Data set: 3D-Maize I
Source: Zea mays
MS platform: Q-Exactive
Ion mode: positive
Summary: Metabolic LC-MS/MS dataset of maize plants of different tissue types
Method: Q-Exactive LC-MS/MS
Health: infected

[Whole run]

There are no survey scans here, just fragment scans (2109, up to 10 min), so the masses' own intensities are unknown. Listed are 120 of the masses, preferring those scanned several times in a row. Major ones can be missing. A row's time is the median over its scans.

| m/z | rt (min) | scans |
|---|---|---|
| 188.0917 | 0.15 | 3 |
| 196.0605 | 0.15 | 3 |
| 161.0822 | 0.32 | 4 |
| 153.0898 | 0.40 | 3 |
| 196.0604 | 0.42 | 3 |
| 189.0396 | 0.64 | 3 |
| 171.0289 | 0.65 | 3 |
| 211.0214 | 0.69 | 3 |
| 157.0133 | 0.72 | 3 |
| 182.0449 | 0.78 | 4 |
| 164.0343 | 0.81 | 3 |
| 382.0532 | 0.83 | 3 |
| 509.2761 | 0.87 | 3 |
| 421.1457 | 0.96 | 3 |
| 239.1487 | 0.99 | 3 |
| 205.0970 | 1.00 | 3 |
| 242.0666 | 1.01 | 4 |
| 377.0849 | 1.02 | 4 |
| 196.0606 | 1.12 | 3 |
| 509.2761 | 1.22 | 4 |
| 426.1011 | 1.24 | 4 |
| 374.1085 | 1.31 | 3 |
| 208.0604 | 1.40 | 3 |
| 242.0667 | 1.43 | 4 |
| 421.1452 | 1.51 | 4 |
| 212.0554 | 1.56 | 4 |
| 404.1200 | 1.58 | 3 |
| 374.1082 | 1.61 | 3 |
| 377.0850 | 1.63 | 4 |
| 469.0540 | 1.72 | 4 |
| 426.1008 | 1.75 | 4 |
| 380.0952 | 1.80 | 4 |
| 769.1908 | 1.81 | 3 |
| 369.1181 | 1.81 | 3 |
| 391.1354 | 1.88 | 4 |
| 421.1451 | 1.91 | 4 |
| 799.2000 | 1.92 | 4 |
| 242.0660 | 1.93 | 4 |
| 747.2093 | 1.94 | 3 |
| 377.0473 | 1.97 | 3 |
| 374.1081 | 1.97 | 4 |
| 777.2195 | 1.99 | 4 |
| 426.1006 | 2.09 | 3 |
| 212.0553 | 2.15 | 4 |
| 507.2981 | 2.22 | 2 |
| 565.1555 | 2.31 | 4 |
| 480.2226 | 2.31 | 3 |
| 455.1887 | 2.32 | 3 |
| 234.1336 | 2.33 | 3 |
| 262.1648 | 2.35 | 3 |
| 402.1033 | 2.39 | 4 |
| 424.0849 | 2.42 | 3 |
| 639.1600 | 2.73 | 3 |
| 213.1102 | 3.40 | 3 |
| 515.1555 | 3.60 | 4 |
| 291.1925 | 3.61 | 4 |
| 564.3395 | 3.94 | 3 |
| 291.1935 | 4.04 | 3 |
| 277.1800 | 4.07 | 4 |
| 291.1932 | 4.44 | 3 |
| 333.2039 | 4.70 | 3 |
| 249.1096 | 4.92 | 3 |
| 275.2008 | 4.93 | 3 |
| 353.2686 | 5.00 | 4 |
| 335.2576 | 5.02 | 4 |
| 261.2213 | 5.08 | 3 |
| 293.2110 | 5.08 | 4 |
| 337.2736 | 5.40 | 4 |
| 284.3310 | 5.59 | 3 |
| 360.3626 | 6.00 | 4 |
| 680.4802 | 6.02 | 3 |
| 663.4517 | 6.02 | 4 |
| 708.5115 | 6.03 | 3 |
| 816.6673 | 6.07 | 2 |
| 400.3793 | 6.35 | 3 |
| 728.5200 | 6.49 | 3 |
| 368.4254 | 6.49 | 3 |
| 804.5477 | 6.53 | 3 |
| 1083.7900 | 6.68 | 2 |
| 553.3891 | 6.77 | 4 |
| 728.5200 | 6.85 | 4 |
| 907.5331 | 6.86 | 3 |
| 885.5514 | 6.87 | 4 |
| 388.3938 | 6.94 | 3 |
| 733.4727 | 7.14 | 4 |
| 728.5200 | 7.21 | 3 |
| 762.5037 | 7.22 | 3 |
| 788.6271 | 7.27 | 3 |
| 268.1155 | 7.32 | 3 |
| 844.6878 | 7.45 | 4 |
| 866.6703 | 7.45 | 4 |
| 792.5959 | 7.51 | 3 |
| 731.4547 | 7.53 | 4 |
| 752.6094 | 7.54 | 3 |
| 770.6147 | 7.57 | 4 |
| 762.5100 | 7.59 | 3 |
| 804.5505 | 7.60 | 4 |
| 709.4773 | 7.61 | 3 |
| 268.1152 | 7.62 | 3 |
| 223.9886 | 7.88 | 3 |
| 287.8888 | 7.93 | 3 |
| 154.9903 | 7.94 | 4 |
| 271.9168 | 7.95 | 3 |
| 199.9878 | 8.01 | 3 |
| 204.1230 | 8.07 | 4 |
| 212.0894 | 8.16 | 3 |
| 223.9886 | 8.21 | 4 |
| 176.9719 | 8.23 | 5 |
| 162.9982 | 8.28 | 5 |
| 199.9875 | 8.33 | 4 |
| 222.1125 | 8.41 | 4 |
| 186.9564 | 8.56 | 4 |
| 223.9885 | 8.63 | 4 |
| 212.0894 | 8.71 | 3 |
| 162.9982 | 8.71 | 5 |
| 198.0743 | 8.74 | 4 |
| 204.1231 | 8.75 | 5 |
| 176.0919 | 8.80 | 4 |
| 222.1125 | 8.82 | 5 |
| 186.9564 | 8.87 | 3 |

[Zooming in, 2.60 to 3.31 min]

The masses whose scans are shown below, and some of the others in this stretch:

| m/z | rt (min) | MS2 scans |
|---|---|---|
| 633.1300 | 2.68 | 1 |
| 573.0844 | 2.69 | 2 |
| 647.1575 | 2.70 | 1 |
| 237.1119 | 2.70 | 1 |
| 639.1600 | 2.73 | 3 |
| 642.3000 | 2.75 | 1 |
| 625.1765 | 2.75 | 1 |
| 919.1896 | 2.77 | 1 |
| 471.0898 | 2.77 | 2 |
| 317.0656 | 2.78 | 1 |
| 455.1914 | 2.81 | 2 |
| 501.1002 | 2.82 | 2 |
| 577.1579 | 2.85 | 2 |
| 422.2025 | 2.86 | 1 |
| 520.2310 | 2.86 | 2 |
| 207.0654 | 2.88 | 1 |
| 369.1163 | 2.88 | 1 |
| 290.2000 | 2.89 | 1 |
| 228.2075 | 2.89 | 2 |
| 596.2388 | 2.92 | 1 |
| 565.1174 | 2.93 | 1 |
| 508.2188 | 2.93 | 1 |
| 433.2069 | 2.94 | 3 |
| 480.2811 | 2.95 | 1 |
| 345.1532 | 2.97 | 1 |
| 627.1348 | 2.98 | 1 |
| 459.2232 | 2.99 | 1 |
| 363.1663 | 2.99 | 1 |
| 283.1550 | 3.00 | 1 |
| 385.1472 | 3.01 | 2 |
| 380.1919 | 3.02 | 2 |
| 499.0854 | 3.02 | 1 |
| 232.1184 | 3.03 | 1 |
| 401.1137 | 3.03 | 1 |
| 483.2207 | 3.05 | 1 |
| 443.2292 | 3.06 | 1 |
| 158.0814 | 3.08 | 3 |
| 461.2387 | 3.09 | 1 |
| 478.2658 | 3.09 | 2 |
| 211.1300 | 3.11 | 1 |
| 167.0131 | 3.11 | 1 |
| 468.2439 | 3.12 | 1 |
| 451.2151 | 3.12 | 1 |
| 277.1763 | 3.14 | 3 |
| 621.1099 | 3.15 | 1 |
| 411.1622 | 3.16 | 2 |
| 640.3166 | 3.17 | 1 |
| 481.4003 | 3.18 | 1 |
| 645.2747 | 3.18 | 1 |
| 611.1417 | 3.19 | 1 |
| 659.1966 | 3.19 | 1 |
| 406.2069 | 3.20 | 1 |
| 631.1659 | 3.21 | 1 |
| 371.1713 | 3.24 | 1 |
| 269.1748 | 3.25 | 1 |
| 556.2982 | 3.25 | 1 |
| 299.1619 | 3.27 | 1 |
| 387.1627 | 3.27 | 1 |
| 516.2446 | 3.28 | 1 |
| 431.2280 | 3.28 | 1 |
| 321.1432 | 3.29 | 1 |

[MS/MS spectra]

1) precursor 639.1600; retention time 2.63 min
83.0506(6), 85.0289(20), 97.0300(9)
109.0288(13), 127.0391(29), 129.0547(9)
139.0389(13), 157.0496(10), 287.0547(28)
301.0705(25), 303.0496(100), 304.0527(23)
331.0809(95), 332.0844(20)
Fragments with one fitting formula: 129.0547 C6H9O3+, 127.0391 C6H7O3+, 109.0288 C6H5O2+, 85.0289 C4H5O2+.

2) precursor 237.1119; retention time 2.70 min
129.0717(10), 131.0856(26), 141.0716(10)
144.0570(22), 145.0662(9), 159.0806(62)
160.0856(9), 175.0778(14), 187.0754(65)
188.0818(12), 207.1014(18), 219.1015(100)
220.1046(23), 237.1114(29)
C13H17O4+; most likely C13H16O4 as [M+H]+. No structure assigned.
Assigned peaks: 131.0856 = C10H11+ loss of C3H6O4 | 144.0570 = C10H8O+• | 159.0806 = C11H11O+ loss of C2H6O3 | 187.0754 = C12H11O2+ | 207.1014 = C12H15O3+ loss of CH2O | 219.1015 = C13H15O3+ loss of H2O | 237.1114 = C13H17O4+ (precursor)

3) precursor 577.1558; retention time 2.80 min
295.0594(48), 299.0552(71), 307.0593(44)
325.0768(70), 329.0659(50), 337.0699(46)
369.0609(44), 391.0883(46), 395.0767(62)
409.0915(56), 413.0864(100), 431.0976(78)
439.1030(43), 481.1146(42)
C27H29O14+; most likely C27H28O14 as [M+H]+. No structure assigned.
Assigned peaks: 299.0552 = C16H11O6+ | 325.0768 = C11H17O11+ | 329.0659 = C17H13O7+ | 369.0609 = C19H13O8+ | 391.0883 = C15H19O12+ loss of C12H10O2 | 395.0767 = C21H15O8+ loss of C6H14O6 | 409.0915 = C22H17O8+ loss of C5H12O6 | 413.0864 = C21H17O9+ loss of C6H12O5 | 431.0976 = C21H19O10+ loss of C6H10O4 | 439.1030 = C23H19O9+ loss of C4H10O5 | 481.1146 = C25H21O10+

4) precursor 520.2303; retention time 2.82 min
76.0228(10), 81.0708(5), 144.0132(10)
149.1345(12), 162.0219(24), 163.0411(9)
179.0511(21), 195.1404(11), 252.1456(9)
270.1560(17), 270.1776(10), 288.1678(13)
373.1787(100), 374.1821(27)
C22H38N3O9S+; most likely C22H37N3O9S as [M+H]+. No structure assigned. Likely class: Carboxylic acids and derivatives.
Assigned peaks: 81.0708 = C6H9+ | 162.0219 = C5H8NO3S+ | 179.0511 = C8H9N3S+• | 252.1456 = C10H22NO6+ | 270.1560 = C10H24NO7+ | 373.1787 = C17H29N2O5S+ loss of C5H9NO4

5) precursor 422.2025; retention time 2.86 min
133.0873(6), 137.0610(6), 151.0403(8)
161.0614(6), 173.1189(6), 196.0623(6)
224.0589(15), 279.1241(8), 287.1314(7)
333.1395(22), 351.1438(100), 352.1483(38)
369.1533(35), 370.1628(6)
Best ion formula, uncertain: C18H32NO10+.

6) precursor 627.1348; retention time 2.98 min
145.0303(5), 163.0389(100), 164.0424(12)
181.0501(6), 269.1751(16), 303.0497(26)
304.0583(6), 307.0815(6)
[M+H]+ of C30H26O15; a weak lead is O=C(C=Cc1ccc(O)c(O)c1)OCC1OC(Oc2ccc(-c3oc4cc(O)cc(O)c4c(=O)c3O)cc2O)C(O)C(O)C1O or something close to it. Likely class: Flavonoids.
Assigned peaks: 163.0389 = C9H7O3+ | 181.0501 = C9H9O4+ | 303.0497 = C15H11O7+ | 307.0815 = C15H15O7+

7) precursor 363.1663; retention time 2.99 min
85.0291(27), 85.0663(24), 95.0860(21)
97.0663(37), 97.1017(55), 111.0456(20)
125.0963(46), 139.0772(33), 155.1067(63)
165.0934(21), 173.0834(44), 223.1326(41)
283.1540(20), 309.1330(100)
Best ion formula, uncertain: C16H27O9+. Another ion of the same compound would help confirm this.
Assigned peaks: 85.0291 = C4H5O2+ | 95.0860 = C7H11+ | 97.1017 = C7H13+ | 125.0963 = C8H13O+ | 155.1067 = C9H15O2+ | 223.1326 = C13H19O3+ loss of C3H8O6 | 283.1540 = C15H23O5+ loss of CH4O4 | 309.1330 = C16H21O6+ loss of 3 H2O

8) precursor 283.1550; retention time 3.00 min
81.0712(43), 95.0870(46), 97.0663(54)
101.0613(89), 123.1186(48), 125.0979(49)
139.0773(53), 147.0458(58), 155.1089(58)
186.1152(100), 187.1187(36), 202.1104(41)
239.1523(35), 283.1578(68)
Not annotated.

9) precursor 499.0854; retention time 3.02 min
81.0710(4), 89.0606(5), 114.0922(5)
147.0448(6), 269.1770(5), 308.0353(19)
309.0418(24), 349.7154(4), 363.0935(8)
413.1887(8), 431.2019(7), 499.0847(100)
Best ion formula, uncertain: C22H20NaO12+.

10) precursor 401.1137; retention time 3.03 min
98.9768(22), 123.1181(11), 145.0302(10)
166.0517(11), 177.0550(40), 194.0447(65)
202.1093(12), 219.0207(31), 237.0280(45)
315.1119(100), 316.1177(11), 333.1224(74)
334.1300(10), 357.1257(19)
Precursor loses CO2 to 357.1257.

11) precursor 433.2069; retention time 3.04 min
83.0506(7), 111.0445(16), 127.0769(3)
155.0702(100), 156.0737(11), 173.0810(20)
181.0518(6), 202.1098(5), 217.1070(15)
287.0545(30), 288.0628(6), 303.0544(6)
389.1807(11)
C20H33O10+; most likely C20H32O10 as [M+H]+. No structure assigned. A better scan would help confirm this.
Candidates for C20H32O10 [M+H]+, with the chance of each: 1,4,7,14,17,20-hexaoxacyclohexacosane-8,13,21,26-tetrone, O=C1CCCCC(=O)OCCOCCOC(=O)CCCCC(=O)OCCOCCO1 (0.21) | not listed (0.79)
Assigned peaks: 111.0445 = C6H7O2+ | 155.0702 = C8H11O3+ | 173.0810 = C8H13O4+ | 217.1070 = C10H17O5+ | 389.1807 = C18H29O9+ loss of C2H4O

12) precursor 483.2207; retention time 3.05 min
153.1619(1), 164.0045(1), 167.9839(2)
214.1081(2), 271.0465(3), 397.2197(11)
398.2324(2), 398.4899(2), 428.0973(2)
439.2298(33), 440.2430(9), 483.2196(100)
Best ion formula, uncertain: C22H36NaO10+.
Assigned peaks: 271.0465 = C11H11O8+ | 397.2197 = C19H34NaO7+ loss of C3H2O3 | 439.2298 = C21H36NaO8+ loss of CO2 | 483.2196 = C22H36NaO10+ (precursor)

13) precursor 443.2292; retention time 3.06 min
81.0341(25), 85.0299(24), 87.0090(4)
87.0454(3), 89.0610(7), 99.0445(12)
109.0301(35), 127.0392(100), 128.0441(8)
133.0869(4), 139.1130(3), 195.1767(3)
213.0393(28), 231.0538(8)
Best ion formula, uncertain: C22H35O9+. Another ion of the same compound would help confirm this.
Assigned peaks: 81.0341 = C5H5O+ | 99.0445 = C5H7O2+ | 127.0392 = C6H7O3+ | 213.0393 = C9H9O6+

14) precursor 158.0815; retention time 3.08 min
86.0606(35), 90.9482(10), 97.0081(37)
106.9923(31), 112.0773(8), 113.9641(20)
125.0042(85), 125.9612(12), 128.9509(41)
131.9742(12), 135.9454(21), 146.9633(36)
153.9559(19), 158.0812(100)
Composition C7H12NO3+; not identified further. Another ion of the same compound would help confirm this. Much of the strong signal is not assigned to this ion.

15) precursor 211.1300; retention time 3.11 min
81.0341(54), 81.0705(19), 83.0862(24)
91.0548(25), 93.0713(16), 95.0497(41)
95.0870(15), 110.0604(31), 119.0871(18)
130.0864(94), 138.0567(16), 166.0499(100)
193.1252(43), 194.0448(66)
Fragments with one fitting formula: 83.0862 C6H11+.

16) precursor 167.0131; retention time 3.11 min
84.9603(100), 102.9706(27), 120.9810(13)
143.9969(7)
Likely inorganic or metal-containing ion.

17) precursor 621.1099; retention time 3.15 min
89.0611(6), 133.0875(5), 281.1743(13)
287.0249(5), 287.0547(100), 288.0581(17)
C27H25O17+; most likely C27H25O17 as [M]+. No structure assigned. Likely class: Flavonoids.
Candidates for C27H25O17 [M]+, with the chance of each: Cyanidin 3-(3'',6''-dimalonylglucoside), O=C(O)CC(=O)OCC1OC(Oc2cc3c(O)cc(O)cc3[o+]c2-c2ccc(O)c(O)c2)C(O)C(OC(=O)CC(=O)O)C1O (0.09) | O=C(O)CC(=O)OC1OC(CO)C(Oc2cc3c(O)cc(O)cc3[o+]c2-c2ccc(O)c(O)c2)C(O)C1OC(=O)CC(=O)O (0.07) | not listed (0.84)
Assigned peaks: 287.0249 = C7H11O12+ | 287.0547 = C15H11O6+

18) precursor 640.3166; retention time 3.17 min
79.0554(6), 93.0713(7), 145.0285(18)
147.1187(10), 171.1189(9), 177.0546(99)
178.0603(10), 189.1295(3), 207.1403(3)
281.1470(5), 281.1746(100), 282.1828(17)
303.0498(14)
C28H50NO15+; most likely C28H46O15 as [M+NH4]+. No structure assigned. A better scan would help confirm this.
Assigned peaks: 79.0554 = C6H7+ | 145.0285 = C9H5O2+ | 177.0546 = C10H9O3+ | 281.1746 = C16H25O4+ | 282.1828 = C16H26O4+• | 303.0498 = C15H11O7+

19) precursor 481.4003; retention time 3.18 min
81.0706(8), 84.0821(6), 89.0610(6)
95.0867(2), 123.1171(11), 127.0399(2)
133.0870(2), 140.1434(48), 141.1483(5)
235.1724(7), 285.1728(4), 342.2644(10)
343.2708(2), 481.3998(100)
[M+H]+ of C28H52N2O4, probably Bis(2,2,6,6-tetramethyl-4-piperidyl)sebacate, CC1(C)CC(OC(=O)CCCCCCCCC(=O)OC2CC(C)(C)NC(C)(C)C2)CC(C)(C)N1. Likely class: Fatty Acyls.
Candidates for C28H52N2O4 [M+H]+, with the chance of each: Bis(2,2,6,6-tetramethyl-4-piperidyl)sebacate, CC1(C)CC(OC(=O)CCCCCCCCC(=O)OC2CC(C)(C)NC(C)(C)C2)CC(C)(C)N1 (0.78) | not listed (0.22)
Assigned peaks: 81.0706 = C6H9+ | 123.1171 = C9H15+ | 127.0399 = C6H7O3+ | 140.1434 = C9H18N+ | 342.2644 = C19H36NO4+ loss of C9H17N | 481.3998 = C28H53N2O4+ (precursor)

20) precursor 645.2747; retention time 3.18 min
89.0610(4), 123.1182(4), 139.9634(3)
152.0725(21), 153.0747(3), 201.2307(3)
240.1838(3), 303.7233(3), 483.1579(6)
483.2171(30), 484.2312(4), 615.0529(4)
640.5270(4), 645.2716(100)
Best ion formula, uncertain: C28H46NaO15+. A better scan would help confirm this.

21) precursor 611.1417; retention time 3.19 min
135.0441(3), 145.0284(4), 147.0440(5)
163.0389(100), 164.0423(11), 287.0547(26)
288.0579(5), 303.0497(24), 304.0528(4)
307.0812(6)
[M+H]+ of C30H26O14; a weak lead is 6''-O-Caffeoylastragalin, O=C(C=Cc1ccc(O)c(O)c1)OCC1OC(Oc2c(-c3ccc(O)cc3)oc3cc(O)cc(O)c3c2=O)C(O)C(O)C1O or something close to it. Likely class: Flavonoids.
Candidates for C30H26O14 [M+H]+, with the chance of each: 6''-O-Caffeoylastragalin, O=C(C=Cc1ccc(O)c(O)c1)OCC1OC(Oc2c(-c3ccc(O)cc3)oc3cc(O)cc(O)c3c2=O)C(O)C(O)C1O (0.34) | O=C(C=Cc1ccc(O)c(O)c1)OCC1OC(Oc2cc3c(O)cc(=O)cc-3oc2-c2ccc(O)c(O)c2)C(O)C(O)C1O (0.05) | not listed (0.61)
Assigned peaks: 145.0284 = C9H5O2+ | 147.0440 = C9H7O2+ | 163.0389 = C9H7O3+ | 287.0547 = C15H11O6+ | 303.0497 = C15H11O7+ | 307.0812 = C15H15O7+

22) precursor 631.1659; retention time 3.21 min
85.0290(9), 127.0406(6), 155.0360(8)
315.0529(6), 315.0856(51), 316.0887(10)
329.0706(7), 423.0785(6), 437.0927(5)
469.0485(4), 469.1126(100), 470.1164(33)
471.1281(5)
Best ion formula, uncertain: C30H31O15+.
Assigned peaks: 85.0290 = C4H5O2+ | 423.0785 = C15H19O14+ | 437.0927 = C16H21O14+ loss of C14H10O | 469.1126 = C24H21O10+ loss of C6H10O5 | 471.1281 = C24H23O10+ loss of C6H8O5

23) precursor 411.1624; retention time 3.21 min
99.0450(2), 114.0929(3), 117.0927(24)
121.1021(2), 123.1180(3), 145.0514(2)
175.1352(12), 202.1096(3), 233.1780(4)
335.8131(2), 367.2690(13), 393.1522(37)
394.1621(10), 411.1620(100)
Composition C18H28NaO9+; not identified further. Another ion of the same compound would help confirm this.

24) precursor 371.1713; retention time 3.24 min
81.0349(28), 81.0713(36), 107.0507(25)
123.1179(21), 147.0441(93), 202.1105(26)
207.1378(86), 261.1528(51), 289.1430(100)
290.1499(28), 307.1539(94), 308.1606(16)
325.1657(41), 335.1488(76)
C18H27O8+; most likely C18H26O8 as [M+H]+. No structure assigned.
Candidates for C18H26O8 [M+H]+, with the chance of each: C=CCCCCCCCCC1CC2(OC(=O)C(O)C2(O)C(=O)O)C(=O)O1 (0.10) | not listed (0.90)
Assigned peaks: 123.1179 = C9H15+ | 147.0441 = C9H7O2+ | 207.1378 = C13H19O2+ loss of C5H8O6 | 289.1430 = C17H21O4+ | 307.1539 = C17H23O5+ loss of CH2O2 + H2O | 325.1657 = C17H25O6+ loss of CH2O2 | 335.1488 = C18H23O6+ loss of 2 H2O

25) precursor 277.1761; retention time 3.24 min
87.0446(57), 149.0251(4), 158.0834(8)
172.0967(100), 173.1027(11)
Best ion formula, uncertain: C12H25N2O5+.
Assigned peaks: 87.0446 = C4H7O2+ loss of C8H18N2O3 | 172.0967 = C8H14NO3+ loss of C4H11NO2

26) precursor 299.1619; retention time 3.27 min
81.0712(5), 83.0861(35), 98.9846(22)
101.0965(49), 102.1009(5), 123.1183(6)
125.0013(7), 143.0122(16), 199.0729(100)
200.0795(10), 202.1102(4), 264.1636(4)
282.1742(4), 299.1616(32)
[M+H]+ of C12H27O6P, probably Bis(2-butoxyethyl) hydrogen phosphate, CCCCOCCOP(=O)(O)OCCOCCCC. Likely class: Organic phosphoric acids and derivatives.
Candidates for C12H27O6P [M+H]+, with the chance of each: Bis(2-butoxyethyl) hydrogen phosphate, CCCCOCCOP(=O)(O)OCCOCCCC (0.77) | not listed (0.23)
Assigned peaks: 83.0861 = C6H11+ | 98.9846 = H4O4P+ | 101.0965 = C6H13O+ loss of C6H15O5P | 199.0729 = C6H16O5P+ loss of C6H12O | 299.1616 = C12H28O6P+ (precursor)

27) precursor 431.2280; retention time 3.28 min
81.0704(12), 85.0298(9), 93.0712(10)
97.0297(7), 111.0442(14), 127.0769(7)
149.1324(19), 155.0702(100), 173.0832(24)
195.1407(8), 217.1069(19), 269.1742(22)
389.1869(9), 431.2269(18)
Best ion formula, uncertain: C21H35O9+.
Assigned peaks: 81.0704 = C6H9+ | 111.0442 = C6H7O2+ | 149.1324 = C11H17+ | 155.0702 = C8H11O3+ | 217.1069 = C10H17O5+ | 431.2269 = C21H35O9+ (precursor)

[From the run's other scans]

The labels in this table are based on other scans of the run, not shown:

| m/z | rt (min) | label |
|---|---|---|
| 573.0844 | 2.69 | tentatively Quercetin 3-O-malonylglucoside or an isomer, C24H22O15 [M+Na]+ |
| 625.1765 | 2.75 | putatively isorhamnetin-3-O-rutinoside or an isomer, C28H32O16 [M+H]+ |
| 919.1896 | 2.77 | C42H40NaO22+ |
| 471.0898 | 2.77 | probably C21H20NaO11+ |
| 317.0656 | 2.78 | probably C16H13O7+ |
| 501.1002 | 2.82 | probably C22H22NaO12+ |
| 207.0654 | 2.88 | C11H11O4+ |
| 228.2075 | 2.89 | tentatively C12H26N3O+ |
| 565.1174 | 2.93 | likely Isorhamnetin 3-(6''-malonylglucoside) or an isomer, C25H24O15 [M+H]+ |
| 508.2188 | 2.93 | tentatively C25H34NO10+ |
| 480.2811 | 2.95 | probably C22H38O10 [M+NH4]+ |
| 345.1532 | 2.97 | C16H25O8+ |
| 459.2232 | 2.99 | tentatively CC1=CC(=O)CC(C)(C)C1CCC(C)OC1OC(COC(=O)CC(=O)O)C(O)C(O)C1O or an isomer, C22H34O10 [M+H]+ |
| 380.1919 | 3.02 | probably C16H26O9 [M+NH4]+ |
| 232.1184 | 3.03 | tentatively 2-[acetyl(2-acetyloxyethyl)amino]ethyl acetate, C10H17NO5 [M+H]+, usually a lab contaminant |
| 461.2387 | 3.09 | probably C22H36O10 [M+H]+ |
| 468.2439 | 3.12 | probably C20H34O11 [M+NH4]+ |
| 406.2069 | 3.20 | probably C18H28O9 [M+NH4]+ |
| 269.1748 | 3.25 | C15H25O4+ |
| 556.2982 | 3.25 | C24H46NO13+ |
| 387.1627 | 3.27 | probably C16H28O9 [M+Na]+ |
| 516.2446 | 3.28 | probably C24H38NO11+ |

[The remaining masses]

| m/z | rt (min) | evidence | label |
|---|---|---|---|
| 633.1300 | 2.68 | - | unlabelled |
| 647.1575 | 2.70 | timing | probably [M+Na]+ of the molecule that gives 625.1765 (putatively isorhamnetin-3-O-rutinoside or an isomer) |
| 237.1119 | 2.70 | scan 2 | probably C13H16O4 [M+H]+ |
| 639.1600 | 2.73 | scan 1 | unlabelled |
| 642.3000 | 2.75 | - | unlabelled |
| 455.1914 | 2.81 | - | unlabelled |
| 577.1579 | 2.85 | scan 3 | probably C27H28O14 [M+H]+ |
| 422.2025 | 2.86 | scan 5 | tentatively C18H32NO10+ |
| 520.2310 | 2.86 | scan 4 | probably C22H37N3O9S [M+H]+ |
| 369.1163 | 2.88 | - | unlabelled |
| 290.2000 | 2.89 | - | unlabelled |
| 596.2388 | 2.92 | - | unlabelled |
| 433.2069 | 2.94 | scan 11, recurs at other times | probably C20H32O10 [M+H]+ (perhaps background, or a peak's tail) |
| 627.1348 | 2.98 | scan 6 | tentatively O=C(C=Cc1ccc(O)c(O)c1)OCC1OC(Oc2ccc(-c3oc4cc(O)cc(O)c4c(=O)c3O)cc2O)C(O)C(O)C1O or an isomer, C30H26O15 [M+H]+ |
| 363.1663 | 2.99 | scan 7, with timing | probably [M+H]+ of the molecule that gives 380.1919 (C16H26O9) |
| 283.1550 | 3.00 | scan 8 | unlabelled |
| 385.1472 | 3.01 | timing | probably [M+Na]+ of the molecule that gives 380.1919 (C16H26O9) |
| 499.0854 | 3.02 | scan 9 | tentatively C22H20NaO12+ |
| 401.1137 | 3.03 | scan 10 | unlabelled |
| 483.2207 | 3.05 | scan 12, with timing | probably [M+Na]+ of the molecule that gives 461.2387 (C22H36O10) |
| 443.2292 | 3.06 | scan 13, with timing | probably [M+H-H2O]+ of the molecule that gives 461.2387 (C22H36O10) |
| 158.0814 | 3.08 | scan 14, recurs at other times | probably C7H12NO3+ (the spectrum may be mixed) (perhaps background, or a peak's tail) |
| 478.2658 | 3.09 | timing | probably [M+NH4]+ of the molecule that gives 461.2387 (C22H36O10) |
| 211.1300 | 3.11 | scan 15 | unlabelled |
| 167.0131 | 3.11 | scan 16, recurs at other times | probably an inorganic or metal-containing ion (perhaps background, or a peak's tail) |
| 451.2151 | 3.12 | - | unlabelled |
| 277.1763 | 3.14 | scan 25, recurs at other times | tentatively C12H25N2O5+ (perhaps background, or a peak's tail) |
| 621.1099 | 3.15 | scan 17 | probably C27H25O17 [M]+ |
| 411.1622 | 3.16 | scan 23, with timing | probably [M+Na]+ of the molecule that gives 406.2069 (C18H28O9) |
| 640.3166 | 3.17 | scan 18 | probably C28H46O15 [M+NH4]+ |
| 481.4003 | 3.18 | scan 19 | likely Bis(2,2,6,6-tetramethyl-4-piperidyl)sebacate, C28H52N2O4 [M+H]+, usually a lab contaminant |
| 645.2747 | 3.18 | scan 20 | tentatively C28H46NaO15+ |
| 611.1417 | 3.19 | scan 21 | tentatively 6''-O-Caffeoylastragalin or an isomer, C30H26O14 [M+H]+ |
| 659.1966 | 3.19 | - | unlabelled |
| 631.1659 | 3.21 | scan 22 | tentatively C30H31O15+ |
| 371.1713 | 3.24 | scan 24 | probably C18H26O8 [M+H]+ |
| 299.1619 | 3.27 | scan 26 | likely Bis(2-butoxyethyl) hydrogen phosphate, C12H27O6P [M+H]+, usually a lab contaminant |
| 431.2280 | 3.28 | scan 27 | tentatively C21H35O9+ |
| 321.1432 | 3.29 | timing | probably [M+Na]+ of the molecule that gives 299.1619 (likely Bis(2-butoxyethyl) hydrogen phosphate), usually a lab contaminant |

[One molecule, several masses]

- At 2.75 min, 2 masses probably come from one molecule, putatively isorhamnetin-3-O-rutinoside or an isomer (C28H32O16): 625.1765 [M+H]+ and 647.1575 [M+Na]+.
- At 3.02 min, 3 masses probably come from one molecule, C16H26O9: 380.1919 [M+NH4]+, 363.1663 [M+H]+ and 385.1472 [M+Na]+.
- At 3.09 min, 4 masses probably come from one molecule, C22H36O10: 461.2387 [M+H]+, 483.2207 [M+Na]+, 478.2658 [M+NH4]+ and 443.2292 [M+H-H2O]+.
- At 3.20 min, 2 masses probably come from one molecule, C18H28O9: 406.2069 [M+NH4]+ and 411.1622 [M+Na]+.
- At 3.27 min, 2 masses probably come from one molecule, likely Bis(2-butoxyethyl) hydrogen phosphate (C12H27O6P), usually a lab contaminant: 299.1619 [M+H]+ and 321.1432 [M+Na]+.